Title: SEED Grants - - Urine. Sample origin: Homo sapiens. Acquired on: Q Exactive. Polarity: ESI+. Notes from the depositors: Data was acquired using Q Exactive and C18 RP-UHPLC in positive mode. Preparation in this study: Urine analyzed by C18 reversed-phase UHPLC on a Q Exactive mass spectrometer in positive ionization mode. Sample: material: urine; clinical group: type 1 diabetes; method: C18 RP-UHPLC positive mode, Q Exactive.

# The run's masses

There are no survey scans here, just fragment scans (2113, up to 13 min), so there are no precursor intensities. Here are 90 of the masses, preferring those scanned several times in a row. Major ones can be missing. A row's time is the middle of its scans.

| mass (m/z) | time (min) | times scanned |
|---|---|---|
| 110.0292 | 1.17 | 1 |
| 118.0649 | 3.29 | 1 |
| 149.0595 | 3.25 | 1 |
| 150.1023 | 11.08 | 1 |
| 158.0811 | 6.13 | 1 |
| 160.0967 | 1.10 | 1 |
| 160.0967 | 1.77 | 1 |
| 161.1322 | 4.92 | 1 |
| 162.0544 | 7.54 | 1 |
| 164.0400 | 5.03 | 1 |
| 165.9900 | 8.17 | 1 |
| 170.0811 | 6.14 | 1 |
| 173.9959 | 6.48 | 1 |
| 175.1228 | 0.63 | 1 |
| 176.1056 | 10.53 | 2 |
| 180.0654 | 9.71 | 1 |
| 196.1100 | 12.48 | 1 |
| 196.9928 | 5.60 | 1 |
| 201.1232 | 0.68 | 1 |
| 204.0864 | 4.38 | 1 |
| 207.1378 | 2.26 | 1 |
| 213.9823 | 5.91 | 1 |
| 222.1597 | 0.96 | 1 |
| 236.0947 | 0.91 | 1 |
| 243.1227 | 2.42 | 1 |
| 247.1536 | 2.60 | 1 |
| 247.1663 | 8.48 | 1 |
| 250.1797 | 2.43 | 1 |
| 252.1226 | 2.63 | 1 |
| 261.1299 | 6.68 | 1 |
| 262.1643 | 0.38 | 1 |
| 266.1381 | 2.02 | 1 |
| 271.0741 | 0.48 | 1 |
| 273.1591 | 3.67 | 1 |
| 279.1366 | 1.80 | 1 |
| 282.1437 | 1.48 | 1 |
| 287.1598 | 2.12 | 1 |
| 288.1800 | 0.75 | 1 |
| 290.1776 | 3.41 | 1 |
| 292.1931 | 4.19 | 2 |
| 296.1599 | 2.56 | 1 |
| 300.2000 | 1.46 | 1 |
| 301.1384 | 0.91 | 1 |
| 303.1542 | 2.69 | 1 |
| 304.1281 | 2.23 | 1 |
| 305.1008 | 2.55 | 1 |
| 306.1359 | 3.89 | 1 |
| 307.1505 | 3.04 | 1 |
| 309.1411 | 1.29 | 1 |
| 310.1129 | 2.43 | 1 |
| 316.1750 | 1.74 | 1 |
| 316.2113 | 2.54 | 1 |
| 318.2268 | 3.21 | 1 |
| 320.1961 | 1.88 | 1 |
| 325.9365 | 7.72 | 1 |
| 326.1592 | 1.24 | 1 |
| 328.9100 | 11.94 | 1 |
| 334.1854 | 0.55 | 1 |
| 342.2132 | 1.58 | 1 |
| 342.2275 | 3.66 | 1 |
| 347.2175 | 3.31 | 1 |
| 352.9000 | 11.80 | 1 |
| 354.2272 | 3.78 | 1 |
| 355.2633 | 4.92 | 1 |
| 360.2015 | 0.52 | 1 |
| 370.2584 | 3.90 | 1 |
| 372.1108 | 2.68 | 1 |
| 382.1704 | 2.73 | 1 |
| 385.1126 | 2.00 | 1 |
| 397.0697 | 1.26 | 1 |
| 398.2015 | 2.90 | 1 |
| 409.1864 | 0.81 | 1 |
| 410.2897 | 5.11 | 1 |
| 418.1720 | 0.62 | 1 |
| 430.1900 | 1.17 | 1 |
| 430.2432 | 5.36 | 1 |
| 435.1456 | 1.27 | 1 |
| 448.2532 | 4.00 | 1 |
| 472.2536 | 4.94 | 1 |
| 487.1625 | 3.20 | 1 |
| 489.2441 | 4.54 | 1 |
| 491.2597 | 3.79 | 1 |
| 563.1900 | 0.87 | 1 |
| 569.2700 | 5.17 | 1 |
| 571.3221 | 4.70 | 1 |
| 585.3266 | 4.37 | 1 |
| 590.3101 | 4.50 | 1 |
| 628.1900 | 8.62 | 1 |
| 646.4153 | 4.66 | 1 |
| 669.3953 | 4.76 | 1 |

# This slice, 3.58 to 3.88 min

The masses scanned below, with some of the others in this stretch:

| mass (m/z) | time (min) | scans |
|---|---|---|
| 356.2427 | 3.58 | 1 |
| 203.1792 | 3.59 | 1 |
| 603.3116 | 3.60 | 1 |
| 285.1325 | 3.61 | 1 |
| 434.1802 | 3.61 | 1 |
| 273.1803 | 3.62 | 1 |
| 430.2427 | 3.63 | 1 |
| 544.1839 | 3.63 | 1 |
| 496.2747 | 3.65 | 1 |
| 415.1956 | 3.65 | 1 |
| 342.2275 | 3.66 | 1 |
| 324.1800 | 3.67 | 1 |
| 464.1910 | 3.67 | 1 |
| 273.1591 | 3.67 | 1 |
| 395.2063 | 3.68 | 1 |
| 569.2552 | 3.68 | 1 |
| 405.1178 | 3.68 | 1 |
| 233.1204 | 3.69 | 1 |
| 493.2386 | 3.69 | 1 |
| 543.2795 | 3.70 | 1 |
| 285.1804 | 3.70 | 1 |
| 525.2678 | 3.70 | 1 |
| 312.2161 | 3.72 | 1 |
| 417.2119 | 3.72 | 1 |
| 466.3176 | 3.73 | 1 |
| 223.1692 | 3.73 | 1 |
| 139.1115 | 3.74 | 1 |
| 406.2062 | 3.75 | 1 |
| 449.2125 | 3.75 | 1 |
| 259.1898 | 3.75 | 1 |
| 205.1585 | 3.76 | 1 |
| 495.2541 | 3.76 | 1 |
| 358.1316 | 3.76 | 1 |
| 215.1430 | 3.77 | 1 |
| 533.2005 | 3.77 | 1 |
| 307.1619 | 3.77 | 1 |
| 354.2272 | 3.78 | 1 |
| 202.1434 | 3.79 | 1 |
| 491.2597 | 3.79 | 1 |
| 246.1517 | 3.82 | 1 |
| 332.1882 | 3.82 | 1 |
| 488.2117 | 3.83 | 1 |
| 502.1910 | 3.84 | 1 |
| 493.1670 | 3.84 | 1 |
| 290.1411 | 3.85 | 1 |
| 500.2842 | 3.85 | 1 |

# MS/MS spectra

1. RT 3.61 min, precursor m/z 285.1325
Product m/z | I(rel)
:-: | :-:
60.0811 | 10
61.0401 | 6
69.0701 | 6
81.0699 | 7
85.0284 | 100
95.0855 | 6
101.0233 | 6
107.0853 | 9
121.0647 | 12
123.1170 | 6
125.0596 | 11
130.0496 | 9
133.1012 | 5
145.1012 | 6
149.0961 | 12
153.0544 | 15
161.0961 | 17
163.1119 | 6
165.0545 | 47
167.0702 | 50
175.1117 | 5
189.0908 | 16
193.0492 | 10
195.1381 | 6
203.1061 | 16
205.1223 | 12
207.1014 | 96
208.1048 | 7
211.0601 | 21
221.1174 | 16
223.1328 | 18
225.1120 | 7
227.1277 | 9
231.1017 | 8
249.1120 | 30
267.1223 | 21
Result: Ion C14H21O6+, likely [M+H]+ of C14H20O6; structure open. Estimated probability 0.99.
Possible structures for C14H20O6 [M+H]+ (probability): Cc1c(CCCC(C)O)oc(CCC(=O)O)c1C(=O)O (0.21); something else (0.79)
Fragment ions: 69.0701 C5H9+; 81.0699 C6H9+; 85.0284 C4H5O2+; 95.0855 C7H11+; 101.0233 C4H5O3+; 107.0853 C8H11+; 121.0647 C8H9O+; 123.1170 C9H15+; 125.0596 C7H9O2+; 133.1012 C10H13+; 145.1012 C11H13+; 149.0961 C10H13O+; 153.0544 C8H9O3+; 161.0961 C11H13O+; 163.1119 C11H15O+; 165.0545 C9H9O3+; 167.0702 C9H11O3+; 175.1117 C12H15O+; 189.0908 C12H13O2+; 195.1381 C12H19O2+ (loss of C2H2O4); 203.1061 C13H15O2+; 205.1223 C13H17O2+ (loss of CH4O4); 207.1014 C12H15O3+ (loss of C2H6O3); 211.0601 C10H11O5+ (loss of C4H10O); 221.1174 C13H17O3+ (loss of CH2O2 + H2O); 223.1328 C13H19O3+ (loss of CH2O3); 225.1120 C12H17O4+ (loss of C2H4O2); 227.1277 C12H19O4+ (loss of C2H2O2); 231.1017 C14H15O3+ (loss of 3 H2O); 249.1120 C14H17O4+ (loss of 2 H2O); 267.1223 C14H19O5+ (loss of H2O)

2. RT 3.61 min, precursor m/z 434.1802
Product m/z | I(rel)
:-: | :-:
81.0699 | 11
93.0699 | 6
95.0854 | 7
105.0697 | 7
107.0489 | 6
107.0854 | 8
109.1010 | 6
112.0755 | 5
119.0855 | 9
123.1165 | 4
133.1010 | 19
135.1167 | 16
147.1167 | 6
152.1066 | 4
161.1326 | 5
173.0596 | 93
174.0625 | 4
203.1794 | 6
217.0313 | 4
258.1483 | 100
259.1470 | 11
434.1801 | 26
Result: Ion C22H28NO8+, likely [M+H]+ of C22H27NO8; structure open. Estimated probability 0.84.
Possible structures for C22H27NO8 [M+H]+ (probability): O=C(O)C1OC(Oc2ccc(C=CC=CC(=O)N3CCCCC3)cc2)C(O)C(O)C1O (in silico) (0.18); something else (0.82)
Fragment ions: 81.0699 C6H9+; 93.0699 C7H9+; 95.0854 C7H11+; 105.0697 C8H9+; 107.0489 C7H7O+; 107.0854 C8H11+; 109.1010 C8H13+; 112.0755 C6H10NO+; 119.0855 C9H11+; 123.1165 C9H15+; 133.1010 C10H13+; 135.1167 C10H15+; 147.1167 C11H15+; 152.1066 C9H14NO+; 161.1326 C12H17+; 173.0596 C11H9O2+; 203.1794 C15H23+; 258.1483 C16H20NO2+; 259.1470 C20H19+; 434.1801 C22H28NO8+ (precursor)

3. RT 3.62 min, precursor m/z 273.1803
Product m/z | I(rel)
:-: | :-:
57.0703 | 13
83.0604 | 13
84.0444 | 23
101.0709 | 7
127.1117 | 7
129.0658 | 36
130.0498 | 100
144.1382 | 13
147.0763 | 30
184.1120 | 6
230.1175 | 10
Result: Level 2: C13H24N2O4 | [M+H]+ | CCCCCCCC(=O)NC(CCC(N)=O)C(=O)O No standard was run, so an isomer is possible.
Fragment ions: 57.0703 C4H9+; 83.0604 C4H7N2+; 84.0444 C4H6NO+; 101.0709 C4H9N2O+; 127.1117 C8H15O+; 129.0658 C5H9N2O2+; 130.0498 C5H8NO3+; 144.1382 C8H18NO+; 147.0763 C5H11N2O3+

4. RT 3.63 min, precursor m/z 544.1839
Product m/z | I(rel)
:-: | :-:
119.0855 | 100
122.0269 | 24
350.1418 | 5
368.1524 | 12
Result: Mass differences fit C6H8O6 to 368.1524. Formula candidates: C24H34NO11S+ 0.63. Assuming C24H34NO11S+: assigned product ions: 368.1524 C18H26NO5S+, 350.1418 C18H24NO4S+, 119.0855 C9H11+. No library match.

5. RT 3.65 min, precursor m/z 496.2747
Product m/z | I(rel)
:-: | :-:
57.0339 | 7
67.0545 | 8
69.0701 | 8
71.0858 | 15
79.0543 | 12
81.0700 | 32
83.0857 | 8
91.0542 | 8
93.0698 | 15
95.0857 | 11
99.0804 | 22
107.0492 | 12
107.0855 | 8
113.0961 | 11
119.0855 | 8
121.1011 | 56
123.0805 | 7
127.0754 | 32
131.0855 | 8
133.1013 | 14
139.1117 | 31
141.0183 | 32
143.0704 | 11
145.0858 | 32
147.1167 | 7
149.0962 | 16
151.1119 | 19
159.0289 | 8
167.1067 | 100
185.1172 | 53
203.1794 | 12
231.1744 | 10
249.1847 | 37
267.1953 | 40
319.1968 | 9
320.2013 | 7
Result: Ion C22H42NO11+, likely [M+NH4]+ of C22H38O11; structure open. Estimated probability 0.97.
Fragment ions: 57.0339 C3H5O+; 67.0545 C5H7+; 69.0701 C5H9+; 71.0858 C5H11+; 79.0543 C6H7+; 81.0700 C6H9+; 83.0857 C6H11+; 91.0542 C7H7+; 93.0698 C7H9+; 95.0857 C7H11+; 99.0804 C6H11O+; 107.0492 C7H7O+; 107.0855 C8H11+; 113.0961 C7H13O+; 119.0855 C9H11+; 121.1011 C9H13+; 123.0805 C8H11O+; 127.0754 C7H11O2+; 131.0855 C10H11+; 133.1013 C10H13+; 139.1117 C9H15O+; 141.0183 C6H5O4+; 143.0704 C7H11O3+; 145.0858 C7H13O3+; 147.1167 C11H15+; 149.0962 C10H13O+; 151.1119 C10H15O+; 159.0289 C6H7O5+; 167.1067 C10H15O2+; 185.1172 C10H17O3+; 203.1794 C15H23+; 231.1744 C16H23O+; 249.1847 C16H25O2+; 267.1953 C16H27O3+

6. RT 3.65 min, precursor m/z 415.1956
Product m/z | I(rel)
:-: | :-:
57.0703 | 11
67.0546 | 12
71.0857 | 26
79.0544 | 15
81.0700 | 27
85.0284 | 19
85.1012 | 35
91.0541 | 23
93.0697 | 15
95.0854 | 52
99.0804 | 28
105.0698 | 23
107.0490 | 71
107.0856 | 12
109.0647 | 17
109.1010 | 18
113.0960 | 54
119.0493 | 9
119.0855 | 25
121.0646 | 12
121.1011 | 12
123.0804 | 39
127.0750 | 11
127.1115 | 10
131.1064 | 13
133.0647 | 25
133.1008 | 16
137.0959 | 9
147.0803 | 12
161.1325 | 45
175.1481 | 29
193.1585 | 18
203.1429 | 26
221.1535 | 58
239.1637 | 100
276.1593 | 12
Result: Ion formula C20H31O9+; adduct and structure open. Estimated probability 1.00.
Fragment ions: 57.0703 C4H9+; 67.0546 C5H7+; 71.0857 C5H11+; 79.0544 C6H7+; 81.0700 C6H9+; 85.0284 C4H5O2+; 85.1012 C6H13+; 91.0541 C7H7+; 93.0697 C7H9+; 95.0854 C7H11+; 99.0804 C6H11O+; 105.0698 C8H9+; 107.0490 C7H7O+; 107.0856 C8H11+; 109.0647 C7H9O+; 109.1010 C8H13+; 113.0960 C7H13O+; 119.0493 C8H7O+; 119.0855 C9H11+; 121.0646 C8H9O+; 121.1011 C9H13+; 123.0804 C8H11O+; 127.0750 C7H11O2+; 127.1115 C8H15O+; 131.1064 C7H15O2+; 133.0647 C9H9O+; 133.1008 C10H13+; 137.0959 C9H13O+; 147.0803 C10H11O+; 161.1325 C12H17+; 175.1481 C13H19+; 193.1585 C13H21O+; 203.1429 C14H19O+; 221.1535 C14H21O2+; 239.1637 C14H23O3+

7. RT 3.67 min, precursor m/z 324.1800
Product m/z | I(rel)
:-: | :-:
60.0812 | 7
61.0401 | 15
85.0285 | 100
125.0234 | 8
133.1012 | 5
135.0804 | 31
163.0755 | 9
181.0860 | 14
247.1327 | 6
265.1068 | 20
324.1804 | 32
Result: Ion formula C17H26NO5+; adduct and structure open. Estimated probability 0.94. Likely class: Fatty Acyls.
Fragment ions: 60.0812 C3H10N+; 85.0285 C4H5O2+; 125.0234 C6H5O3+; 133.1012 C10H13+; 135.0804 C9H11O+; 163.0755 C10H11O2+; 181.0860 C10H13O3+; 247.1327 C15H19O3+ (loss of C2H7NO2); 265.1068 C14H17O5+ (loss of C3H9N); 324.1804 C17H26NO5+ (precursor)

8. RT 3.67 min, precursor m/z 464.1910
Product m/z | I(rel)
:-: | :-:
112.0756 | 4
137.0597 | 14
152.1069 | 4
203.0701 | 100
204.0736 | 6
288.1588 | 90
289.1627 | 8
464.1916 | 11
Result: Ion C23H30NO9+, likely [M+H]+ of C23H29NO9; structure open. Estimated probability 0.99. Likely class: Organooxygen compounds.
Possible structures for C23H29NO9 [M+H]+ (probability): COc1cc(C=CC=CC(=O)N2CCCCC2)ccc1OC1OC(C(=O)O)C(O)C(O)C1O (in silico) (0.21); COc1ccc(C=CC=CC(=O)N2CCCCC2)cc1OC1OC(C(=O)O)C(O)C(O)C1O (in silico) (0.03); something else (0.76)
Fragment ions: 112.0756 C6H10NO+; 137.0597 C8H9O2+; 152.1069 C9H14NO+; 203.0701 C12H11O3+; 288.1588 C17H22NO3+; 464.1916 C23H30NO9+ (precursor)

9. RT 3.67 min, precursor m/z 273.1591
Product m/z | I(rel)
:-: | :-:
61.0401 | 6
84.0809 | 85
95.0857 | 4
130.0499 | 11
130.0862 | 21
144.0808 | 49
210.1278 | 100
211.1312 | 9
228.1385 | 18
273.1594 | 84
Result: Ion C16H21N2O2+, likely [M+H]+ of C16H20N2O2; structure open. Estimated probability 0.92. Likely class: Carboxylic acids and derivatives.
Fragment ions: 84.0809 C5H10N+; 95.0857 C7H11+; 130.0862 C6H12NO2+; 144.0808 C10H10N+; 210.1278 C15H16N+ (loss of CH5NO2); 228.1385 C15H18NO+ (loss of CH3NO); 273.1594 C16H21N2O2+ (precursor)

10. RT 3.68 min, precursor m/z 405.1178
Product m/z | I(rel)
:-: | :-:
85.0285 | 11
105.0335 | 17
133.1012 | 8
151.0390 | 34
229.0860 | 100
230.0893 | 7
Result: Ion C20H21O9+, likely [M+H]+ of C20H20O9; structure open. Estimated probability 0.98.
Possible structures for C20H20O9 [M+H]+ (probability): COc1ccc(C(=O)c2ccccc2)c(OC2OC(C(=O)O)C(O)C(O)C2O)c1 (in silico) (0.20); something else (0.80)
Fragment ions: 85.0285 C4H5O2+; 105.0335 C7H5O+; 133.1012 C10H13+; 151.0390 C8H7O3+; 229.0860 C14H13O3+

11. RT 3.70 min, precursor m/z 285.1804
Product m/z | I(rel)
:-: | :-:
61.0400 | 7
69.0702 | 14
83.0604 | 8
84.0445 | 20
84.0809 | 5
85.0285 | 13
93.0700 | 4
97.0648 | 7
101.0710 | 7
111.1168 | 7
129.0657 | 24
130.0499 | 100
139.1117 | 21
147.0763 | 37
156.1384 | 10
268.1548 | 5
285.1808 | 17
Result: Ion formula C14H25N2O4+; adduct and structure open. Estimated probability 1.00.
Fragment ions: 69.0702 C5H9+; 83.0604 C4H7N2+; 84.0445 C4H6NO+; 84.0809 C5H10N+; 85.0285 C4H5O2+; 93.0700 C7H9+; 97.0648 C6H9O+; 101.0710 C4H9N2O+; 111.1168 C8H15+; 129.0657 C5H9N2O2+; 130.0499 C5H8NO3+; 139.1117 C9H15O+; 147.0763 C5H11N2O3+; 156.1384 C9H18NO+; 268.1548 C14H22NO4+ (loss of NH3); 285.1808 C14H25N2O4+ (precursor)

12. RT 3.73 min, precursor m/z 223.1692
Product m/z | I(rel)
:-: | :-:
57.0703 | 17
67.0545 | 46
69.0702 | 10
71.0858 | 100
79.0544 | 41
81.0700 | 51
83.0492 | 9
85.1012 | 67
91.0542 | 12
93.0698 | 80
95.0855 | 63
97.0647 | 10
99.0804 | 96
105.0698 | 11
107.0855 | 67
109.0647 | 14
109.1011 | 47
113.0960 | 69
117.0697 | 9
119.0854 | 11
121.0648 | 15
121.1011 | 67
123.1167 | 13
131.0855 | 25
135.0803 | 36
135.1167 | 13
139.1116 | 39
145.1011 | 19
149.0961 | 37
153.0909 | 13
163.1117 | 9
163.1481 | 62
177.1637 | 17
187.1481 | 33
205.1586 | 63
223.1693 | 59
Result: Ion formula C14H23O2+; adduct and structure open. Estimated probability 0.99.
Fragment ions: 57.0703 C4H9+; 67.0545 C5H7+; 69.0702 C5H9+; 71.0858 C5H11+; 79.0544 C6H7+; 81.0700 C6H9+; 83.0492 C5H7O+; 85.1012 C6H13+; 91.0542 C7H7+; 93.0698 C7H9+; 95.0855 C7H11+; 97.0647 C6H9O+; 99.0804 C6H11O+; 105.0698 C8H9+; 107.0855 C8H11+; 109.0647 C7H9O+; 109.1011 C8H13+; 113.0960 C7H13O+; 117.0697 C9H9+; 119.0854 C9H11+; 121.0648 C8H9O+; 121.1011 C9H13+; 123.1167 C9H15+; 135.0803 C9H11O+ (loss of C5H12O); 135.1167 C10H15+ (loss of C4H8O2); 139.1116 C9H15O+ (loss of C5H8O); 145.1011 C11H13+; 149.0961 C10H13O+ (loss of C4H10O); 153.0909 C9H13O2+ (loss of C5H10); 163.1117 C11H15O+ (loss of C3H8O); 163.1481 C12H19+ (loss of C2H4O2); 177.1637 C13H21+ (loss of CH2O2); 187.1481 C14H19+ (loss of 2 H2O); 205.1586 C14H21O+ (loss of H2O); 223.1693 C14H23O2+ (precursor)

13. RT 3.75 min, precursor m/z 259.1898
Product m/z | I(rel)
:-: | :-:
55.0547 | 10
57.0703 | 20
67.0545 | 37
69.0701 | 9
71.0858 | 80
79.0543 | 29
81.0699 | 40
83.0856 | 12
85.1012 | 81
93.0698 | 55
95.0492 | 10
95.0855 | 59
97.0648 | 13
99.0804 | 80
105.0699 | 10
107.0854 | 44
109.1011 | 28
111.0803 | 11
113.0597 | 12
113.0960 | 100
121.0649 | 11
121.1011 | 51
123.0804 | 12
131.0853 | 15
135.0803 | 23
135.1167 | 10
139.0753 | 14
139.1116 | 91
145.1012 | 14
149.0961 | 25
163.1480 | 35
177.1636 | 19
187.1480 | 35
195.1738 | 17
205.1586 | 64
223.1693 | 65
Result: A weak lead: FA 14:1;O2, C14H26O4, [M+H]+. Estimated probability 0.51.
Fragment ions: 55.0547 C4H7+; 57.0703 C4H9+; 67.0545 C5H7+; 69.0701 C5H9+; 71.0858 C5H11+; 79.0543 C6H7+; 81.0699 C6H9+; 83.0856 C6H11+; 85.1012 C6H13+; 93.0698 C7H9+; 95.0492 C6H7O+; 95.0855 C7H11+; 97.0648 C6H9O+; 99.0804 C6H11O+; 105.0699 C8H9+; 107.0854 C8H11+; 109.1011 C8H13+; 111.0803 C7H11O+; 113.0597 C6H9O2+; 113.0960 C7H13O+; 121.0649 C8H9O+; 121.1011 C9H13+; 123.0804 C8H11O+; 131.0853 C10H11+; 135.0803 C9H11O+; 135.1167 C10H15+; 139.0753 C8H11O2+; 139.1116 C9H15O+; 145.1012 C11H13+; 163.1480 C12H19+; 177.1636 C13H21+; 187.1480 C14H19+; 195.1738 C13H23O+ (loss of CH2O2 + H2O); 205.1586 C14H21O+ (loss of 3 H2O); 223.1693 C14H23O2+ (loss of 2 H2O)

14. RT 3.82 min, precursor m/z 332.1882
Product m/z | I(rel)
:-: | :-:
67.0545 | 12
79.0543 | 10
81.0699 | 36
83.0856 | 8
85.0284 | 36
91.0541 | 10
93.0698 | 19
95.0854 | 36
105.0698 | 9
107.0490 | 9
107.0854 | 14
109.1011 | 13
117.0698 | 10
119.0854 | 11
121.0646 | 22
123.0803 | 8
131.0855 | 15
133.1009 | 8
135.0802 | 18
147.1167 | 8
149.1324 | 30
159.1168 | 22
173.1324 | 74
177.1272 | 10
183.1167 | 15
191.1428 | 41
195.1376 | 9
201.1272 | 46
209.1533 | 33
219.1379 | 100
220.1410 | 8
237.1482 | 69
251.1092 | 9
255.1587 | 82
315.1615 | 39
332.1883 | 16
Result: Ion formula C16H30NO4S+; adduct and structure open. Estimated probability 0.90.
Fragment ions: 67.0545 C5H7+; 79.0543 C6H7+; 81.0699 C6H9+; 83.0856 C6H11+; 85.0284 C4H5O2+; 91.0541 C7H7+; 93.0698 C7H9+; 95.0854 C7H11+; 105.0698 C8H9+; 107.0490 C7H7O+; 107.0854 C8H11+; 109.1011 C8H13+; 117.0698 C9H9+; 119.0854 C9H11+; 121.0646 C8H9O+; 123.0803 C8H11O+; 131.0855 C10H11+; 133.1009 C10H13+; 135.0802 C9H11O+; 147.1167 C11H15+; 149.1324 C11H17+; 159.1168 C12H15+; 173.1324 C13H17+; 177.1272 C12H17O+; 183.1167 C14H15+; 191.1428 C13H19O+; 195.1376 C12H19O2+; 201.1272 C14H17O+; 209.1533 C13H21O2+; 219.1379 C14H19O2+; 237.1482 C14H21O3+; 251.1092 C14H19O2S+; 255.1587 C14H23O4+ (loss of C2H7NS); 315.1615 C16H27O4S+ (loss of NH3); 332.1883 C16H30NO4S+ (precursor)

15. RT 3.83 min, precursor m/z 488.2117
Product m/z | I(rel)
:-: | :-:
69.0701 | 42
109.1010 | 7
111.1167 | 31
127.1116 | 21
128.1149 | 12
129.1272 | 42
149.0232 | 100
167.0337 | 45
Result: Ion C22H34NO11+, likely [M+NH4]+ of C22H30O11; structure open. Estimated probability 0.98.
Fragment ions: 69.0701 C5H9+; 109.1010 C8H13+; 111.1167 C8H15+; 127.1116 C8H15O+; 129.1272 C8H17O+; 149.0232 C8H5O3+; 167.0337 C8H7O4+

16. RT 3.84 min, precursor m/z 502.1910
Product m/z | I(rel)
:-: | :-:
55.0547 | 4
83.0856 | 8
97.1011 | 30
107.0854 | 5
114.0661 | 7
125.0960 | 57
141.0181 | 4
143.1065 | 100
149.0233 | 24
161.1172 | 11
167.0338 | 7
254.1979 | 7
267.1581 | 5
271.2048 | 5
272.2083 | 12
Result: Ion C22H32NO12+, likely [M+NH4]+ of C22H28O12; structure open. Estimated probability 0.98. Likely class: Organooxygen compounds.
Fragment ions: 55.0547 C4H7+; 83.0856 C6H11+; 97.1011 C7H13+; 107.0854 C8H11+; 125.0960 C8H13O+; 141.0181 C6H5O4+; 143.1065 C8H15O2+; 149.0233 C8H5O3+; 161.1172 C8H17O3+; 167.0338 C8H7O4+; 267.1581 C15H23O4+; 271.2048 C19H27O+

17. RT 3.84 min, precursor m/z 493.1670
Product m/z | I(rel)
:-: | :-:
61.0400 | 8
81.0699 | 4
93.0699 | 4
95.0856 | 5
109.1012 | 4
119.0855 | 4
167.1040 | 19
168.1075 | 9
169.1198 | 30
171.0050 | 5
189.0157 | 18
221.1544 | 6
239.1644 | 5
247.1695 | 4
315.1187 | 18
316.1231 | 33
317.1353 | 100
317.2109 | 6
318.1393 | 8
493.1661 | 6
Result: Appears at about the same time as scan 15, and together they fit one molecule, C22H30O11, as [M+NH4]+ there and [M+Na]+ here. The ion is then C22H30NaO11+.
Possible structures for C22H30O11 [M+Na]+ (probability): CCC(CCC(C)O)COC(=O)c1ccccc1C(=O)OC1OC(C(=O)O)C(O)C(O)C1O (in silico) (0.11); something else (0.89)
Fragment ions: 81.0699 C6H9+; 93.0699 C7H9+; 95.0856 C7H11+; 109.1012 C8H13+; 119.0855 C9H11+; 167.1040 C8H16NaO2+; 169.1198 C8H18NaO2+; 189.0157 C8H6NaO4+; 239.1644 C14H23O3+; 247.1695 C16H23O2+; 315.1187 C16H20NaO5+; 317.1353 C16H22NaO5+; 493.1661 C22H30NaO11+ (precursor)

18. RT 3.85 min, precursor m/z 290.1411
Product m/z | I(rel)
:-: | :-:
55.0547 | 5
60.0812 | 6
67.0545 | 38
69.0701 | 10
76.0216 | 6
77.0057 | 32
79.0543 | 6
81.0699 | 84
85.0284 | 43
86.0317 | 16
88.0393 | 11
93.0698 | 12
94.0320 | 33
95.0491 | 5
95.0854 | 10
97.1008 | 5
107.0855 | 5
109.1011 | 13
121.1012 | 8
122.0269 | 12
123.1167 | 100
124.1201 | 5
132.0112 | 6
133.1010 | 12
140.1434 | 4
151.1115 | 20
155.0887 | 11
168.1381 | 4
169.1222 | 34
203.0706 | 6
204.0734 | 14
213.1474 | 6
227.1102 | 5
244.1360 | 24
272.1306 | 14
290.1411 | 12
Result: Ion formula probably C13H24NO4S+. Estimated probability 0.59.
Fragment ions: 55.0547 C4H7+; 60.0812 C3H10N+; 67.0545 C5H7+; 69.0701 C5H9+; 76.0216 C2H6NS+; 77.0057 C2H5OS+; 79.0543 C6H7+; 81.0699 C6H9+; 85.0284 C4H5O2+; 88.0393 C3H6NO2+; 93.0698 C7H9+; 94.0320 C2H8NOS+; 95.0491 C6H7O+; 95.0854 C7H11+; 97.1008 C7H13+; 107.0855 C8H11+; 109.1011 C8H13+; 121.1012 C9H13+; 122.0269 C3H8NO2S+; 123.1167 C9H15+; 132.0112 C4H6NO2S+; 133.1010 C10H13+; 140.1434 C9H18N+; 151.1115 C10H15O+; 155.0887 C9H15S+; 168.1381 C10H18NO+; 169.1222 C10H17O2+; 213.1474 C12H21O3+ (loss of CH3NOS); 227.1102 C12H19O2S+ (loss of CH5NO2); 244.1360 C12H22NO2S+ (loss of CH2O2); 272.1306 C13H22NO3S+ (loss of H2O); 290.1411 C13H24NO4S+ (precursor)

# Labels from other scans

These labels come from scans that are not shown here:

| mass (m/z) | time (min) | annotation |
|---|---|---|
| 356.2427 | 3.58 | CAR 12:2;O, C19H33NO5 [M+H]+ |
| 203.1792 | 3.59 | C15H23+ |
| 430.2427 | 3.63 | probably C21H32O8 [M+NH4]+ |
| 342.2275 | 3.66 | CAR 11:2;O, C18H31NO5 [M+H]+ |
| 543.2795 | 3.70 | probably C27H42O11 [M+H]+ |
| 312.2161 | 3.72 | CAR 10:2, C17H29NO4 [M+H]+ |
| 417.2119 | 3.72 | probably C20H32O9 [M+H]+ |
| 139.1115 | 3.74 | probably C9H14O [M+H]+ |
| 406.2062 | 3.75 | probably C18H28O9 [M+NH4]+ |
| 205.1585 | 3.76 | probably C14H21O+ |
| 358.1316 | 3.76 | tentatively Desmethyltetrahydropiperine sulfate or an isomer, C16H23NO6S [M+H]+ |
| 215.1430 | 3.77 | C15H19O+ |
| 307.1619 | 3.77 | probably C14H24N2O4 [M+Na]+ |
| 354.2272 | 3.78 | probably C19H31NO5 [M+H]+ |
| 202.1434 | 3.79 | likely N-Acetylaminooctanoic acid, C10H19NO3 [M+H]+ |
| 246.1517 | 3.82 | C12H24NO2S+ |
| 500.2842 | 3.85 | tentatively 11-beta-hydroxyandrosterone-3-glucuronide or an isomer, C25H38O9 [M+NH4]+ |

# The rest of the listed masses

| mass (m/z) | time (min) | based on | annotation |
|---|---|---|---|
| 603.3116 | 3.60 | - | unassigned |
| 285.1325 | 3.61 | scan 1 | probably C14H20O6 [M+H]+ |
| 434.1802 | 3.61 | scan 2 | probably C22H27NO8 [M+H]+ |
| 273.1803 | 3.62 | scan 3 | putatively CCCCCCCC(=O)NC(CCC(N)=O)C(=O)O, C13H24N2O4 [M+H]+ |
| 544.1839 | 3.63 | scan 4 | unassigned |
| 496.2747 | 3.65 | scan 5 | probably C22H38O11 [M+NH4]+ |
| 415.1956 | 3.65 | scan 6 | C20H31O9+ |
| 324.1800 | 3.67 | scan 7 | C17H26NO5+ |
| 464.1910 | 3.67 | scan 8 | probably C23H29NO9 [M+H]+ |
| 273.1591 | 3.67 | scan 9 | probably C16H20N2O2 [M+H]+ |
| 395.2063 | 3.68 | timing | probably [M+H-H2O]+ of the molecule that gives 430.2427 (C21H32O8) |
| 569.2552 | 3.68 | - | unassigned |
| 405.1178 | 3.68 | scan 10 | probably C20H20O9 [M+H]+ |
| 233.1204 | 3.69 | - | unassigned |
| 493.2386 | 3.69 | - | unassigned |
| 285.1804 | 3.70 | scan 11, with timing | probably [M+H]+ of the molecule that gives 307.1619 (C14H24N2O4) |
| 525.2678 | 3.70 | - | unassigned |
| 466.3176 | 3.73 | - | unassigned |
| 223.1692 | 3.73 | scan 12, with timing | probably [M+H-2H2O]+ of the molecule that gives 259.1898 (tentatively FA 14:1;O2) |
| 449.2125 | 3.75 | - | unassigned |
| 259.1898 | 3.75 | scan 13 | tentatively FA 14:1;O2, C14H26O4 [M+H]+ |
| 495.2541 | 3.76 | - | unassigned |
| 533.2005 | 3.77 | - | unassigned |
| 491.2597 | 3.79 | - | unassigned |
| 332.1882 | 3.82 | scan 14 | C16H30NO4S+ |
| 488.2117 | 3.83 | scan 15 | probably C22H30O11 [M+NH4]+ |
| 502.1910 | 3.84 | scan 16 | probably C22H28O12 [M+NH4]+ |
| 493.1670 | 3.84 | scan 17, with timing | probably [M+Na]+ of the molecule that gives 488.2117 (C22H30O11) |
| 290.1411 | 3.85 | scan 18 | tentatively C13H24NO4S+ |

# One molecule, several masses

- At 3.63 min, 2 masses probably come from one molecule, C21H32O8: 430.2427 [M+NH4]+ and 395.2063 [M+H-H2O]+.
- At 3.75 min, 2 masses probably come from one molecule, tentatively FA 14:1;O2 (C14H26O4): 259.1898 [M+H]+ and 223.1692 [M+H-2H2O]+.
- At 3.77 min, 2 masses probably come from one molecule, C14H24N2O4: 307.1619 [M+Na]+ and 285.1804 [M+H]+.
- At 3.83 min, 2 masses probably come from one molecule, C22H30O11: 488.2117 [M+NH4]+ and 493.1670 [M+Na]+.